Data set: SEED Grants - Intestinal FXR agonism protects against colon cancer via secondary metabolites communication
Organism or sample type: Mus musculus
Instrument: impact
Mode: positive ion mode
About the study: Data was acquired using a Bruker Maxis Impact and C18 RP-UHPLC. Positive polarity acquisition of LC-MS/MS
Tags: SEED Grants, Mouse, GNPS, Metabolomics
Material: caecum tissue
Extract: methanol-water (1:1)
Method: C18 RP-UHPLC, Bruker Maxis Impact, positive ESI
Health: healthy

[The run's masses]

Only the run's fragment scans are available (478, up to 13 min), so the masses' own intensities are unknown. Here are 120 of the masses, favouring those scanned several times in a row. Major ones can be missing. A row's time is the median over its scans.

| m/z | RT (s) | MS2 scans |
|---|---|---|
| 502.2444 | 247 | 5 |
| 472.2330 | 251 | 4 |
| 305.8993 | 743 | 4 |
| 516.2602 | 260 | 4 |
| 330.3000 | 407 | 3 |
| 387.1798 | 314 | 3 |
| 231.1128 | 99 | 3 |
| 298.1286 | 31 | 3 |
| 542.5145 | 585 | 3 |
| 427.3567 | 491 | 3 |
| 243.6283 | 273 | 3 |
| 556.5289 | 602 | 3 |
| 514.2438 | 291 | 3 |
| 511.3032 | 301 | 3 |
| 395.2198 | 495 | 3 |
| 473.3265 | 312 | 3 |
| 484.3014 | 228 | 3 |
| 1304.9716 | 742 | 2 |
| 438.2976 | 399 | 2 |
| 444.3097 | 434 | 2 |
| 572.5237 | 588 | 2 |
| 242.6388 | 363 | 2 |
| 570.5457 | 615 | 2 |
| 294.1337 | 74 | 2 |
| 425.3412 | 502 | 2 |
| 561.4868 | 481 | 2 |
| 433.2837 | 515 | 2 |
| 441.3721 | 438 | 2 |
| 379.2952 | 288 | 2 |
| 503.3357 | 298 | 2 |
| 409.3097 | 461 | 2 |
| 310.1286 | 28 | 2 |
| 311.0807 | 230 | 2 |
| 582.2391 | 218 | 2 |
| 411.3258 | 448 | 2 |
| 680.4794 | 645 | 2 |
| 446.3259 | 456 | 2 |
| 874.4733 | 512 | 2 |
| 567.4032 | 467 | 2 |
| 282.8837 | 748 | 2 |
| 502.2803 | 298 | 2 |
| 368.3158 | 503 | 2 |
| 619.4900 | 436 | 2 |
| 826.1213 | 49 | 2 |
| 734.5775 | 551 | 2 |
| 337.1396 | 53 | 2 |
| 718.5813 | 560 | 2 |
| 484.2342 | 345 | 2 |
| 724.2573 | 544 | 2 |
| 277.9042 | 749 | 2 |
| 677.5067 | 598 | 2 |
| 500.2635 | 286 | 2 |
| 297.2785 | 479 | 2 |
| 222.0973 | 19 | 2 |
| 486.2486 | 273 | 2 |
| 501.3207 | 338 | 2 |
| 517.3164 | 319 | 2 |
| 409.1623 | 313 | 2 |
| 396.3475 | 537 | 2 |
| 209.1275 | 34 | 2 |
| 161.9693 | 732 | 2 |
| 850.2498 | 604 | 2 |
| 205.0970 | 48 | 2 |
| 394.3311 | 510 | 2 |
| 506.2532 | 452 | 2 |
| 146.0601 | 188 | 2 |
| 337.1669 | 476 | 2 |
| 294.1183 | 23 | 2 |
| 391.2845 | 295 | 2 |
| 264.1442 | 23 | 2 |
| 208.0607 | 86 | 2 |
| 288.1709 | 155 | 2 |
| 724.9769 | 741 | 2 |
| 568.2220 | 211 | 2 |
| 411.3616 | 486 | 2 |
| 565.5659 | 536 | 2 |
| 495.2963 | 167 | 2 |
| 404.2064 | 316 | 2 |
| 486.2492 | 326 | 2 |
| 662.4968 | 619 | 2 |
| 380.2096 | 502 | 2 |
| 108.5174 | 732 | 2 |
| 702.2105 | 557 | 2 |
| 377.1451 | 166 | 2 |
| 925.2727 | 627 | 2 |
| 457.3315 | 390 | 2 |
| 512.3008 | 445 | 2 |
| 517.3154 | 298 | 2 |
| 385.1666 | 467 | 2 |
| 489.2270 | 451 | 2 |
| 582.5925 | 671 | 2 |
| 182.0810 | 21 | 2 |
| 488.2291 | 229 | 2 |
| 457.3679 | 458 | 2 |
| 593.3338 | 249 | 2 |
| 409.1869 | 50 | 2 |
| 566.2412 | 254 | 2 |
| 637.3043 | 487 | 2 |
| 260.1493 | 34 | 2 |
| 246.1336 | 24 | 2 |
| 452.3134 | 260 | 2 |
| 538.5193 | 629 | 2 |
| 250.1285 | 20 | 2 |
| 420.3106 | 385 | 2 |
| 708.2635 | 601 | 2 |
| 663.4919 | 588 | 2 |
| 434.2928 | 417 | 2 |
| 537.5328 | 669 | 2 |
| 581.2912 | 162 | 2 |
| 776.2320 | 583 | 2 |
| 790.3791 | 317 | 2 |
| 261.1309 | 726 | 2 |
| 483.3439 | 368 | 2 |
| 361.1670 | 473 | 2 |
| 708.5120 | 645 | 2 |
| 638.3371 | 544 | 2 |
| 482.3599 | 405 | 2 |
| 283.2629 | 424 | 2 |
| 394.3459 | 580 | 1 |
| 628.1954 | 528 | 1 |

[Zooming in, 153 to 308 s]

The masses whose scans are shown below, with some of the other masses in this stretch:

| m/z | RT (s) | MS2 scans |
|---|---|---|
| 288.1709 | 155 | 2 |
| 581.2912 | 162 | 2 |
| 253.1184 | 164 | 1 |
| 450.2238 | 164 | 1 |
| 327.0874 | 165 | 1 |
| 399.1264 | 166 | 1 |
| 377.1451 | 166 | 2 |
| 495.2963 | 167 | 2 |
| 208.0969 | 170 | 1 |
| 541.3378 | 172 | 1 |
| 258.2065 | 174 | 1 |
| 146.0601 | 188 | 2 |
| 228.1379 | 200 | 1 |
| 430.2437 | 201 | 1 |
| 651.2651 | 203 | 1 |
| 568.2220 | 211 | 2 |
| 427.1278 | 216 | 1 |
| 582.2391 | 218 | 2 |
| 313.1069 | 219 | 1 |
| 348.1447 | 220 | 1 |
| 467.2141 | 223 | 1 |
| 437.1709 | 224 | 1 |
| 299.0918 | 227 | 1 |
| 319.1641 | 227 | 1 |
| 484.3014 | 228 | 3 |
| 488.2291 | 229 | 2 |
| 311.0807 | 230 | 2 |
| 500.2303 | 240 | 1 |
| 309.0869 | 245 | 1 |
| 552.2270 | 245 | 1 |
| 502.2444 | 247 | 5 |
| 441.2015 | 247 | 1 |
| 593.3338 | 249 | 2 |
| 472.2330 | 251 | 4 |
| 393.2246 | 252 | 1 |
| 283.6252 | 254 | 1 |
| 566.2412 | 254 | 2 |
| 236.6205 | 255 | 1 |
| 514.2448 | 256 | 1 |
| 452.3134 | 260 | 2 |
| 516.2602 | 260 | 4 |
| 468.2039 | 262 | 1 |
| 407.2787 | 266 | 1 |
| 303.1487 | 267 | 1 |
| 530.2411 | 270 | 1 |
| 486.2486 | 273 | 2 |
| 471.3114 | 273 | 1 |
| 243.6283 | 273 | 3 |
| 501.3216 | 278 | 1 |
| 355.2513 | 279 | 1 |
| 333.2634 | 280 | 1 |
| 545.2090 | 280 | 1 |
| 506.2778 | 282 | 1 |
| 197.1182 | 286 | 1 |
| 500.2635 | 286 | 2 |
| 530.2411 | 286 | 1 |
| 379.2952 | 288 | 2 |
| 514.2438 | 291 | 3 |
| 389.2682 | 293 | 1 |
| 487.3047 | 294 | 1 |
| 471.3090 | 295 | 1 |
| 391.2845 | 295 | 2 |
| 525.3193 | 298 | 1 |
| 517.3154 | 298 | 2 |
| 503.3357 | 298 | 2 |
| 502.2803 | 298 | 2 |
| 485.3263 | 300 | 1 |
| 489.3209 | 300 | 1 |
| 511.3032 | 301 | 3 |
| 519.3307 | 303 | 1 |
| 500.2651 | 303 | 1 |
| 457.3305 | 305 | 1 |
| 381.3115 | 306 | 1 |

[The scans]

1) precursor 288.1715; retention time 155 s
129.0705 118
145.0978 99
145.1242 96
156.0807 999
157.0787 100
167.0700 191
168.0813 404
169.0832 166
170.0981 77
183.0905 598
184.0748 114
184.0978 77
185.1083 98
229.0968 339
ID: C16H22N3O2+; most likely C16H21N3O2 as [M+H]+. No structure assigned. A better scan would help confirm this.
Peak assignments:
229.0968 C13H13N2O2+ (C3H9N lost)
184.0748 C12H10NO+
183.0905 C12H11N2+
168.0813 C12H10N+
156.0807 C11H10N+
145.0978 C6H13N2O2+
129.0705 C10H9+

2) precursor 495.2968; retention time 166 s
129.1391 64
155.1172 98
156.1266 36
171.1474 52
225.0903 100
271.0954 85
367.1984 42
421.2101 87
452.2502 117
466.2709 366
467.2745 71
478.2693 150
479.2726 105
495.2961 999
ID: C28H39N4O4+; most likely C28H38N4O4 as [M+H]+. No structure assigned. Likely class: Macrolactams. A better scan would help confirm this.
Peak assignments:
495.2961 C28H39N4O4+ (precursor)
478.2693 C28H36N3O4+ (NH3 lost)
466.2709 C27H36N3O4+ (CH3N lost)
421.2101 C25H29N2O4+ (C3H10N2 lost)
271.0954 C16H15O4+
225.0903 C15H13O2+
155.1172 C8H15N2O+
129.1391 C7H17N2+
Ranked candidates for C28H38N4O4 [M+H]+:
O=C1CC2NCCCNCCCCN(CCCN1)C(=O)CCc1ccc(O)c(c1)Oc1ccc2cc1 (in silico) (16%)
none of these (84%)

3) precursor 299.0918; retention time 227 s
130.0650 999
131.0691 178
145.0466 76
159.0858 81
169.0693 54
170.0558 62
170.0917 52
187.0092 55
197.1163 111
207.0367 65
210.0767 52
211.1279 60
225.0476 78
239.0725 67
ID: By mass alone: 170.0917 C7H12N3O2+, 130.0650 C9H8N+. Possible markers: 130.0650 (indole methylene).

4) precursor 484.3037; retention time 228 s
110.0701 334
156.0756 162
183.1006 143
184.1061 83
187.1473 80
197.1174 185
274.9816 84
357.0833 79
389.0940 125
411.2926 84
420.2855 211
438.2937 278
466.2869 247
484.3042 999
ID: Unknown.

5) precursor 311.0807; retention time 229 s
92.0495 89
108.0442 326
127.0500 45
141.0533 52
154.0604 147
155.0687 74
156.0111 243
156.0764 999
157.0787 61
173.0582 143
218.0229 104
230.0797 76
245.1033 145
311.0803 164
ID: Likely Sulfadimethoxine, COc1cc(NS(=O)(=O)c2ccc(N)cc2)nc(OC)n1 (C12H14N4O4S, [M+H]+). Likely class: Benzene and substituted derivatives.
Peak assignments:
311.0803 C12H15N4O4S+ (precursor)
245.1033 C12H13N4O2+ (H2O2S lost)
218.0229 C6H8N3O4S+ (*S(=O)(=O)Nc1cc(OC)nc(OC)n1)
173.0582 C9H7N3O+•
156.0764 C6H10N3O2+ (*Nc1cc(OC)nc(OC)n1)
156.0111 C6H6NO2S+ (*S(=O)(=O)c1ccc(N)cc1)
154.0604 C6H8N3O2+ (*Nc1cc(OC)nc(OC)n1)
127.0500 C5H7N2O2+
108.0442 C6H6NO+
92.0495 C6H6N+ (*c1ccc(N)cc1)
Ranked candidates for C12H14N4O4S [M+H]+:
Sulfadimethoxine, COc1cc(NS(=O)(=O)c2ccc(N)cc2)nc(OC)n1 (78%)
sulphamoprine, COc1cc(OC)nc(NS(=O)(=O)c2ccc(N)cc2)n1 (9%)
Sulfadoxine, COc1ncnc(NS(=O)(=O)c2ccc(N)cc2)c1OC (5%)
none of these (8%)

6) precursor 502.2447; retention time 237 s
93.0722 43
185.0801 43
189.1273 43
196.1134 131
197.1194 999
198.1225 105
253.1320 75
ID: Best ion formula, uncertain: C27H36NO8+. A better scan would help confirm this.
Peak assignments:
197.1194 C14H15N+•
189.1273 C13H17O+
185.0801 C9H13O4+

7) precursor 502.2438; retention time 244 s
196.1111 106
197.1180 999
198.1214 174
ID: Best ion formula, uncertain: C27H36NO8+. A better scan would help confirm this.

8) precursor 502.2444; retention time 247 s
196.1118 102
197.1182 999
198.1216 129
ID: Best ion formula, uncertain: C27H36NO8+. A better scan would help confirm this.

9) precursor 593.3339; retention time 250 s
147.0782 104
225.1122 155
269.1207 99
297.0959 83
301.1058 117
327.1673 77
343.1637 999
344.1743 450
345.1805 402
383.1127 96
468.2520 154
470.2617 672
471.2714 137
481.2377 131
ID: C33H45N4O6+; most likely C33H44N4O6 as [M+H]+. No structure assigned. Likely class: Tetrapyrroles and derivatives.
Peak assignments:
468.2520 C31H34NO3+
345.1805 C19H25N2O4+
344.1743 C22H22N3O+
343.1637 C19H23N2O4+
301.1058 C17H17O5+
147.0782 C8H9N3+•
Ranked candidates for C33H44N4O6 [M+H]+:
Urobilinogen, CCC1=C(C)C(Cc2[nH]c(Cc3[nH]c(CC4NC(=O)C(C)=C4CC)c(C)c3CCC(=O)O)c(CCC(=O)O)c2C)NC1=O (47%)
C=CC1=C(C)C(Cc2[nH]c(Cc3[nH]c(CC4NC(=O)C(C)C4CC)c(C)c3CCC(=O)O)c(CCC(=O)O)c2C)NC1=O (3%)
none of these (50%)

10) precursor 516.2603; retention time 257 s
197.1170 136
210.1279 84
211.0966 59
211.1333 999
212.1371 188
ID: Best ion formula, uncertain: C28H38NO8+. A better scan would help confirm this.
Peak assignments:
211.1333 C12H19O3+
211.0966 C11H15O4+
210.1279 C15H16N+
197.1170 C11H17O3+

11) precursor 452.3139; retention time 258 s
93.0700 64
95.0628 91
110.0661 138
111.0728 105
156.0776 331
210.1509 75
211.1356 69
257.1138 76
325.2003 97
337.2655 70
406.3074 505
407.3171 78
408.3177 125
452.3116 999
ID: C24H42N3O5+; most likely C24H41N3O5 as [M+H]+. No structure assigned. A better scan would help confirm this.
Peak assignments:
452.3116 C24H42N3O5+ (precursor)
406.3074 C23H40N3O3+ (CH2O2 lost)
325.2003 C18H29O5+
257.1138 C11H17N2O5+
211.1356 C15H17N+•
93.0700 C7H9+
Ranked candidates for C24H41N3O5 [M+H]+:
O=C(O)CCCCCCCCCCCCCCCCC(=O)NC(Cc1cnc[nH]1)C(=O)O (in silico) (10%)
O=C(CCCCCCCC1OC1CCCCCCCCO)NC(Cc1cnc[nH]1)C(=O)O (in silico) (3%)
none of these (87%)

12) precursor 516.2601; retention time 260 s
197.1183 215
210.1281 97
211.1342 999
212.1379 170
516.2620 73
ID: Best ion formula, uncertain: C28H38NO8+. A better scan would help confirm this.
Peak assignments:
516.2620 C28H38NO8+ (precursor)
211.1342 C15H17N+•
210.1281 C15H16N+

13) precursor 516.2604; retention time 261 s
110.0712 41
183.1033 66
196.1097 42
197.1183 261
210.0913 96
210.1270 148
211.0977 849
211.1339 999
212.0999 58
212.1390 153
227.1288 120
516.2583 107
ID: Best ion formula, uncertain: C28H38NO8+. A better scan would help confirm this.

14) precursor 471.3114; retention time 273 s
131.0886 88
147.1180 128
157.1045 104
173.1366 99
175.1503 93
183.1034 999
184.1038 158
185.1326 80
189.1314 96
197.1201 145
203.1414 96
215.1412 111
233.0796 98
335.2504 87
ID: Tentatively C[N+]1=C(C=CC=C2N(CCCCCC(=O)NN)c3ccccc3C2(C)C)C(C)(C)c2ccccc21 (C30H39N4O, [M]+). A better scan would help confirm this.
Peak assignments:
215.1412 C13H17N3+•
197.1201 C14H15N+•
185.1326 C14H17+
183.1034 C13H13N+•
Ranked candidates for C30H39N4O [M]+:
C[N+]1=C(C=CC=C2N(CCCCCC(=O)NN)c3ccccc3C2(C)C)C(C)(C)c2ccccc21 (64%)
none of these (36%)

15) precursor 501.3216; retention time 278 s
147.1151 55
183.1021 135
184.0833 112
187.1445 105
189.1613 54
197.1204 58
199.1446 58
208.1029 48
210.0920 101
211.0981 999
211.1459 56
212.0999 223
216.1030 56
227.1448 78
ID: Best ion formula, uncertain: C30H45O6+. A better scan would help confirm this.

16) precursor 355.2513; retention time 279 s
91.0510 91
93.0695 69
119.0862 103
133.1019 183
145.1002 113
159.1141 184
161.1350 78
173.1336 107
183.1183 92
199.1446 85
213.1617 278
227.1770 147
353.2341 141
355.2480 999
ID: By mass alone: 145.1002 C11H13+, 93.0695 C7H9+.

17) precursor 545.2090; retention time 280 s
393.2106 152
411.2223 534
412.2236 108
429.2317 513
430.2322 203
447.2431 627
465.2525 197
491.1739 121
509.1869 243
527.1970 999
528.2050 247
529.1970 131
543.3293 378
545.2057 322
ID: Mass differences fit H2O to 527.1970, 2 H2O to 509.1869, SO3 to 465.2525. Tentative formulas, best first: C23H37N4O7S2+ 0.10.

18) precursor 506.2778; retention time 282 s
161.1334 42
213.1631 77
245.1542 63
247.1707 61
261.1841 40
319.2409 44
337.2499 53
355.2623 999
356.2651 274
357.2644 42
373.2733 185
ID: Composition C24H44NO8S+; not identified further. A better scan would help confirm this.

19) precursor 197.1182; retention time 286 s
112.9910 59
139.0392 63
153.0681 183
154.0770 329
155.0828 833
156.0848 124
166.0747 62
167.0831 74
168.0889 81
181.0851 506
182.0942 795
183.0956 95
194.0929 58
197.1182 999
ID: By mass alone: 139.0392 C7H7O3+.

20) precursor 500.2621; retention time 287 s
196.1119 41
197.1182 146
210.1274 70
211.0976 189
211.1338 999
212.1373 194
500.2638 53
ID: Best ion formula, uncertain: C31H35N2O4+. The selected precursor is its M+1 isotope peak.

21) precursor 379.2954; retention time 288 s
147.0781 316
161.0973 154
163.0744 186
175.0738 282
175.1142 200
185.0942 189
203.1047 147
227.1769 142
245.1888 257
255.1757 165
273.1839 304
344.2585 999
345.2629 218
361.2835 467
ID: Best ion formula, uncertain: C22H39N2O3+.

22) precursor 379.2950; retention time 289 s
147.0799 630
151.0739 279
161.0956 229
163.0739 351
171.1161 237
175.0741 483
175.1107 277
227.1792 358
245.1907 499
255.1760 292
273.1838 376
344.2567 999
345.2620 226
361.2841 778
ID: Best ion formula, uncertain: C22H39N2O3+.
Peak assignments:
361.2841 C22H37N2O2+ (H2O lost)
344.2567 C22H34NO2+ (H2O + NH3 lost)
175.1107 C12H15O+
175.0741 C11H11O2+
171.1161 C13H15+
161.0956 C11H13O+
147.0799 C10H11O+

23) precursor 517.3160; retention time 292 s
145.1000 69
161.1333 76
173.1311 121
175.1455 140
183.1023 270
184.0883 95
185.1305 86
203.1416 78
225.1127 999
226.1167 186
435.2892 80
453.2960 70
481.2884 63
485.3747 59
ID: C30H45O7+; most likely C30H44O7 as [M+H]+. No structure assigned. A better scan would help confirm this.
Peak assignments:
435.2892 C29H39O3+
225.1127 C12H17O4+
173.1311 C13H17+
145.1000 C11H13+

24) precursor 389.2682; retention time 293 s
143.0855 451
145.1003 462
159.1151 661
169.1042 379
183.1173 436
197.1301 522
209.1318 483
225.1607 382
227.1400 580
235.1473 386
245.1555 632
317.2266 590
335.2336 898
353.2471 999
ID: Composition C24H37O4+; not identified further. A better scan would help confirm this.

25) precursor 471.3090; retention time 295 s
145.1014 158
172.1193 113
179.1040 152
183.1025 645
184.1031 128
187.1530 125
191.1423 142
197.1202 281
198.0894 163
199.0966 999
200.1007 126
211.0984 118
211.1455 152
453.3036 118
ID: Best ion formula, uncertain: C29H43O5+. A better scan would help confirm this.

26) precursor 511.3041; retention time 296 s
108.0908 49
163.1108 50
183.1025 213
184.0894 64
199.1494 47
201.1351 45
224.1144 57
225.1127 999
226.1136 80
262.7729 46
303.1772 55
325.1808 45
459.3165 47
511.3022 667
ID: Best ion formula, uncertain: C29H44NaO6+. A better scan would help confirm this.
Peak assignments:
511.3022 C29H44NaO6+ (precursor)
303.1772 C13H28NaO6+
225.1127 C12H17O4+
163.1108 C11H15O+

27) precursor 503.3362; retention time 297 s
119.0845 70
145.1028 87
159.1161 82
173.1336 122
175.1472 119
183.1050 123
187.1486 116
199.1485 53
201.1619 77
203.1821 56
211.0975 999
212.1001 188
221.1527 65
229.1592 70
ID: Composition C30H47O6+; not identified further. A better scan would help confirm this.

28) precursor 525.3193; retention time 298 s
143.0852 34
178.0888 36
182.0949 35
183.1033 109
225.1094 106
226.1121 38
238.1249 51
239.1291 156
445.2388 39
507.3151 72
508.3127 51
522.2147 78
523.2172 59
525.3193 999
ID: Composition C30H46NaO6+; not identified further. Another ion of the same compound would help confirm this.

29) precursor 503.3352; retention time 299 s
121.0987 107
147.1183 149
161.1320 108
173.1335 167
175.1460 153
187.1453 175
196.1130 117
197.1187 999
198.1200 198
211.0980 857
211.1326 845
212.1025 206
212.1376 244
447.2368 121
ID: Best ion formula, uncertain: C30H47O6+. A better scan would help confirm this.

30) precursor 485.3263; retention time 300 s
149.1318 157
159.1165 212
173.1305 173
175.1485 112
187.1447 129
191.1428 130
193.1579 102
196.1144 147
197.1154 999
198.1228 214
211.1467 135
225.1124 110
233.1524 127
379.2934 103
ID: Composition C30H45O5+; not identified further.

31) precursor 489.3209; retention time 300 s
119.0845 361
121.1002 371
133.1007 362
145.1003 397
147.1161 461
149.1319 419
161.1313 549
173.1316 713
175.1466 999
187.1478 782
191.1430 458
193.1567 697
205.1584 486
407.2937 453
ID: C29H45O6+; most likely C29H44O6 as [M+H]+. No structure assigned.
Peak assignments:
407.2937 C28H39O2+
205.1584 C14H21O+
191.1430 C13H19O+
187.1478 C14H19+
173.1316 C13H17+
161.1313 C12H17+
149.1319 C11H17+
147.1161 C11H15+
145.1003 C11H13+
133.1007 C10H13+
121.1002 C9H13+
119.0845 C9H11+
Ranked candidates for C29H44O6 [M+H]+:
CC1(C)CCC2(C(=O)O)CCC3=C(CCC4C3(C)CCC3C4(C)CC(O)C(O)C3(C)C(=O)O)C2C1 (15%)
none of these (85%)

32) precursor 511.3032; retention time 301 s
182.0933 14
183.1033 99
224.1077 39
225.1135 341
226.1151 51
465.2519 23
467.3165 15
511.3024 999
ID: Comes out with scan 31, and the two masses fit one molecule, C29H44O6, as [M+H]+ there and [M+Na]+ here. The ion is then C29H44NaO6+.

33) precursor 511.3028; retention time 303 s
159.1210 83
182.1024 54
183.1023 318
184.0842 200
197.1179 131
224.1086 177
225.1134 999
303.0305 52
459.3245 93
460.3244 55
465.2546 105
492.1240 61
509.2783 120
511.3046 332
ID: Elutes with scan 31, and the two masses fit one molecule, C29H44O6, as [M+H]+ there and [M+Na]+ here. So this ion is probably C29H44NaO6+.

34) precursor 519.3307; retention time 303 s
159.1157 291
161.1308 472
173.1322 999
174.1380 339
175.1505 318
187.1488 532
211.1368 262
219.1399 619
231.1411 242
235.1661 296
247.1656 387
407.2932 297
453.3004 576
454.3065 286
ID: Best ion formula, uncertain: C30H47O7+. Another ion of the same compound would help confirm this.

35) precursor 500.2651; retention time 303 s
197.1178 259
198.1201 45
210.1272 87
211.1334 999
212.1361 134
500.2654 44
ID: Best ion formula, uncertain: C28H38NO7+. A better scan would help confirm this.
Peak assignments:
500.2654 C28H38NO7+ (precursor)
211.1334 C12H19O3+
210.1272 C15H16N+
197.1178 C11H17O3+

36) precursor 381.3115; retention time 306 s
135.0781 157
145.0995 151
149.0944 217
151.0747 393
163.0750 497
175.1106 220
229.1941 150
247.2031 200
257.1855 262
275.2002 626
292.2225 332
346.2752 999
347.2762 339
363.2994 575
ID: Composition C22H41N2O3+; not identified further. A better scan would help confirm this.

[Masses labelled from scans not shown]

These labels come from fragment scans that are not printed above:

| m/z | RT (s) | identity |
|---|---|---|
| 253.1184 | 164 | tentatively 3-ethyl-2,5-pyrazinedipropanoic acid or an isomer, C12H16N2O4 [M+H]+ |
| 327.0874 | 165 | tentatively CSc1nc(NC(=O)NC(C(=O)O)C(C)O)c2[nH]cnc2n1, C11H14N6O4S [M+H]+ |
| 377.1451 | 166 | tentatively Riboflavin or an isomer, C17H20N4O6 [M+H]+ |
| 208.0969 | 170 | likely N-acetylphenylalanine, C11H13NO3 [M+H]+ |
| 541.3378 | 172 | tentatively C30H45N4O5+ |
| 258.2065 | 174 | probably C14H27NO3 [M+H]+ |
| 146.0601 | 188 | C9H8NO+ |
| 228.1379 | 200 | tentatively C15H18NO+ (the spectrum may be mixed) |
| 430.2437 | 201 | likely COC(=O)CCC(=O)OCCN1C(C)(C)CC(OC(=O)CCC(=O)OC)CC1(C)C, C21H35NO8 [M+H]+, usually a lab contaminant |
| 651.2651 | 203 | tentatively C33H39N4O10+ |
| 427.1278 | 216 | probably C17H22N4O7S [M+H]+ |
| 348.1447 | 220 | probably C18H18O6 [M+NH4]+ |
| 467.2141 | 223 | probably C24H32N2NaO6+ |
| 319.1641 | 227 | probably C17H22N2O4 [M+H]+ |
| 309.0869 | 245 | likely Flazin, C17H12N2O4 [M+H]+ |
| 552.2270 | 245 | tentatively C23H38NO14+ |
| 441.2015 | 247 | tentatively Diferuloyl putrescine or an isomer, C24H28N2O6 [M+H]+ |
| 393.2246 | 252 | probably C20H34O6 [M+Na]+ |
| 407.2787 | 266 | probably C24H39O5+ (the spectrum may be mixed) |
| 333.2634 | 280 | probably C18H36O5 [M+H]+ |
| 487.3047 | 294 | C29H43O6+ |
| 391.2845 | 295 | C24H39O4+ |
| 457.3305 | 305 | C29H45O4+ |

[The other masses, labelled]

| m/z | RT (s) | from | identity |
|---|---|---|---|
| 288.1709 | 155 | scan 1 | probably C16H21N3O2 [M+H]+ |
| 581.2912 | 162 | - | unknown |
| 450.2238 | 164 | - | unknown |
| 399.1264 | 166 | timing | probably [M+Na]+ of the molecule that gives 377.1451 (tentatively Riboflavin or an isomer) |
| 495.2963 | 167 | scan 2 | probably C28H38N4O4 [M+H]+ |
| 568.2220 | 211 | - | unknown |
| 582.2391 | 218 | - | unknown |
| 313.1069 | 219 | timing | probably [M+H-H2O]+ of the molecule that gives 348.1447 (C18H18O6) |
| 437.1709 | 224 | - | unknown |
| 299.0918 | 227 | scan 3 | unknown |
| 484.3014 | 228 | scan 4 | unknown |
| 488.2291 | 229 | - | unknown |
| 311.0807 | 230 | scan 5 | likely Sulfadimethoxine, C12H14N4O4S [M+H]+, often an added standard |
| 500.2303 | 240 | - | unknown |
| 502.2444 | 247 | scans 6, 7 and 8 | tentatively C27H36NO8+ |
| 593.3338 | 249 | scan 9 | probably C33H44N4O6 [M+H]+ |
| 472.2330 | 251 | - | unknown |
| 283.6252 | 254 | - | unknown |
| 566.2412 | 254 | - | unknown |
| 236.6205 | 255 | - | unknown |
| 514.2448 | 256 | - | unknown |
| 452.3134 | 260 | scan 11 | probably C24H41N3O5 [M+H]+ |
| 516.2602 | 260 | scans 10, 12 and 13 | tentatively C28H38NO8+ |
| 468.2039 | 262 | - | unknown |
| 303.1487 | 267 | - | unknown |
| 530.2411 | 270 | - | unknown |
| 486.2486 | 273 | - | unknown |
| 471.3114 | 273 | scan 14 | tentatively C[N+]1=C(C=CC=C2N(CCCCCC(=O)NN)c3ccccc3C2(C)C)C(C)(C)c2ccccc21, C30H39N4O [M]+ |
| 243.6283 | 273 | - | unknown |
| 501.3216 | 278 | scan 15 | tentatively C30H45O6+ |
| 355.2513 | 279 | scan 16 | unknown |
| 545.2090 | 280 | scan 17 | unknown |
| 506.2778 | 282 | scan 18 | probably C24H44NO8S+ |
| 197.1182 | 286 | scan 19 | unknown |
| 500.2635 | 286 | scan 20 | perhaps an isotope peak of C31H35N2O4+ |
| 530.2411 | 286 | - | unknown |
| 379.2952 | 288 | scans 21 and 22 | tentatively C22H39N2O3+ |
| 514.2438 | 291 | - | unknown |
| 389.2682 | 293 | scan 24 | probably C24H37O4+ |
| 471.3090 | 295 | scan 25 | tentatively C29H43O5+ |
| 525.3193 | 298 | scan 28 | probably C30H46NaO6+ |
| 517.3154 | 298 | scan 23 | probably C30H44O7 [M+H]+ |
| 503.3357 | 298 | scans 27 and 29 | probably C30H47O6+ |
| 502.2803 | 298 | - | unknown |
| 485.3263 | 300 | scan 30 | probably C30H45O5+ |
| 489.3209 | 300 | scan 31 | probably C29H44O6 [M+H]+ |
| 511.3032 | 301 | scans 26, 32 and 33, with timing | probably [M+Na]+ of the molecule that gives 489.3209 (C29H44O6) |
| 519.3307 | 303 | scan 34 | tentatively C30H47O7+ |
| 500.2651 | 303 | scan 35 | tentatively C28H38NO7+ |
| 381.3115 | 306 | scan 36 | probably C22H41N2O3+ |

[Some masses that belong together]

- At 166 s, 2 masses probably come from one molecule, tentatively Riboflavin or an isomer (C17H20N4O6): 377.1451 [M+H]+ and 399.1264 [M+Na]+.
- At 220 s, 2 masses probably come from one molecule, C18H18O6: 348.1447 [M+NH4]+ and 313.1069 [M+H-H2O]+.
- At 300 s, 2 masses probably come from one molecule, C29H44O6: 489.3209 [M+H]+ and 511.3032 [M+Na]+.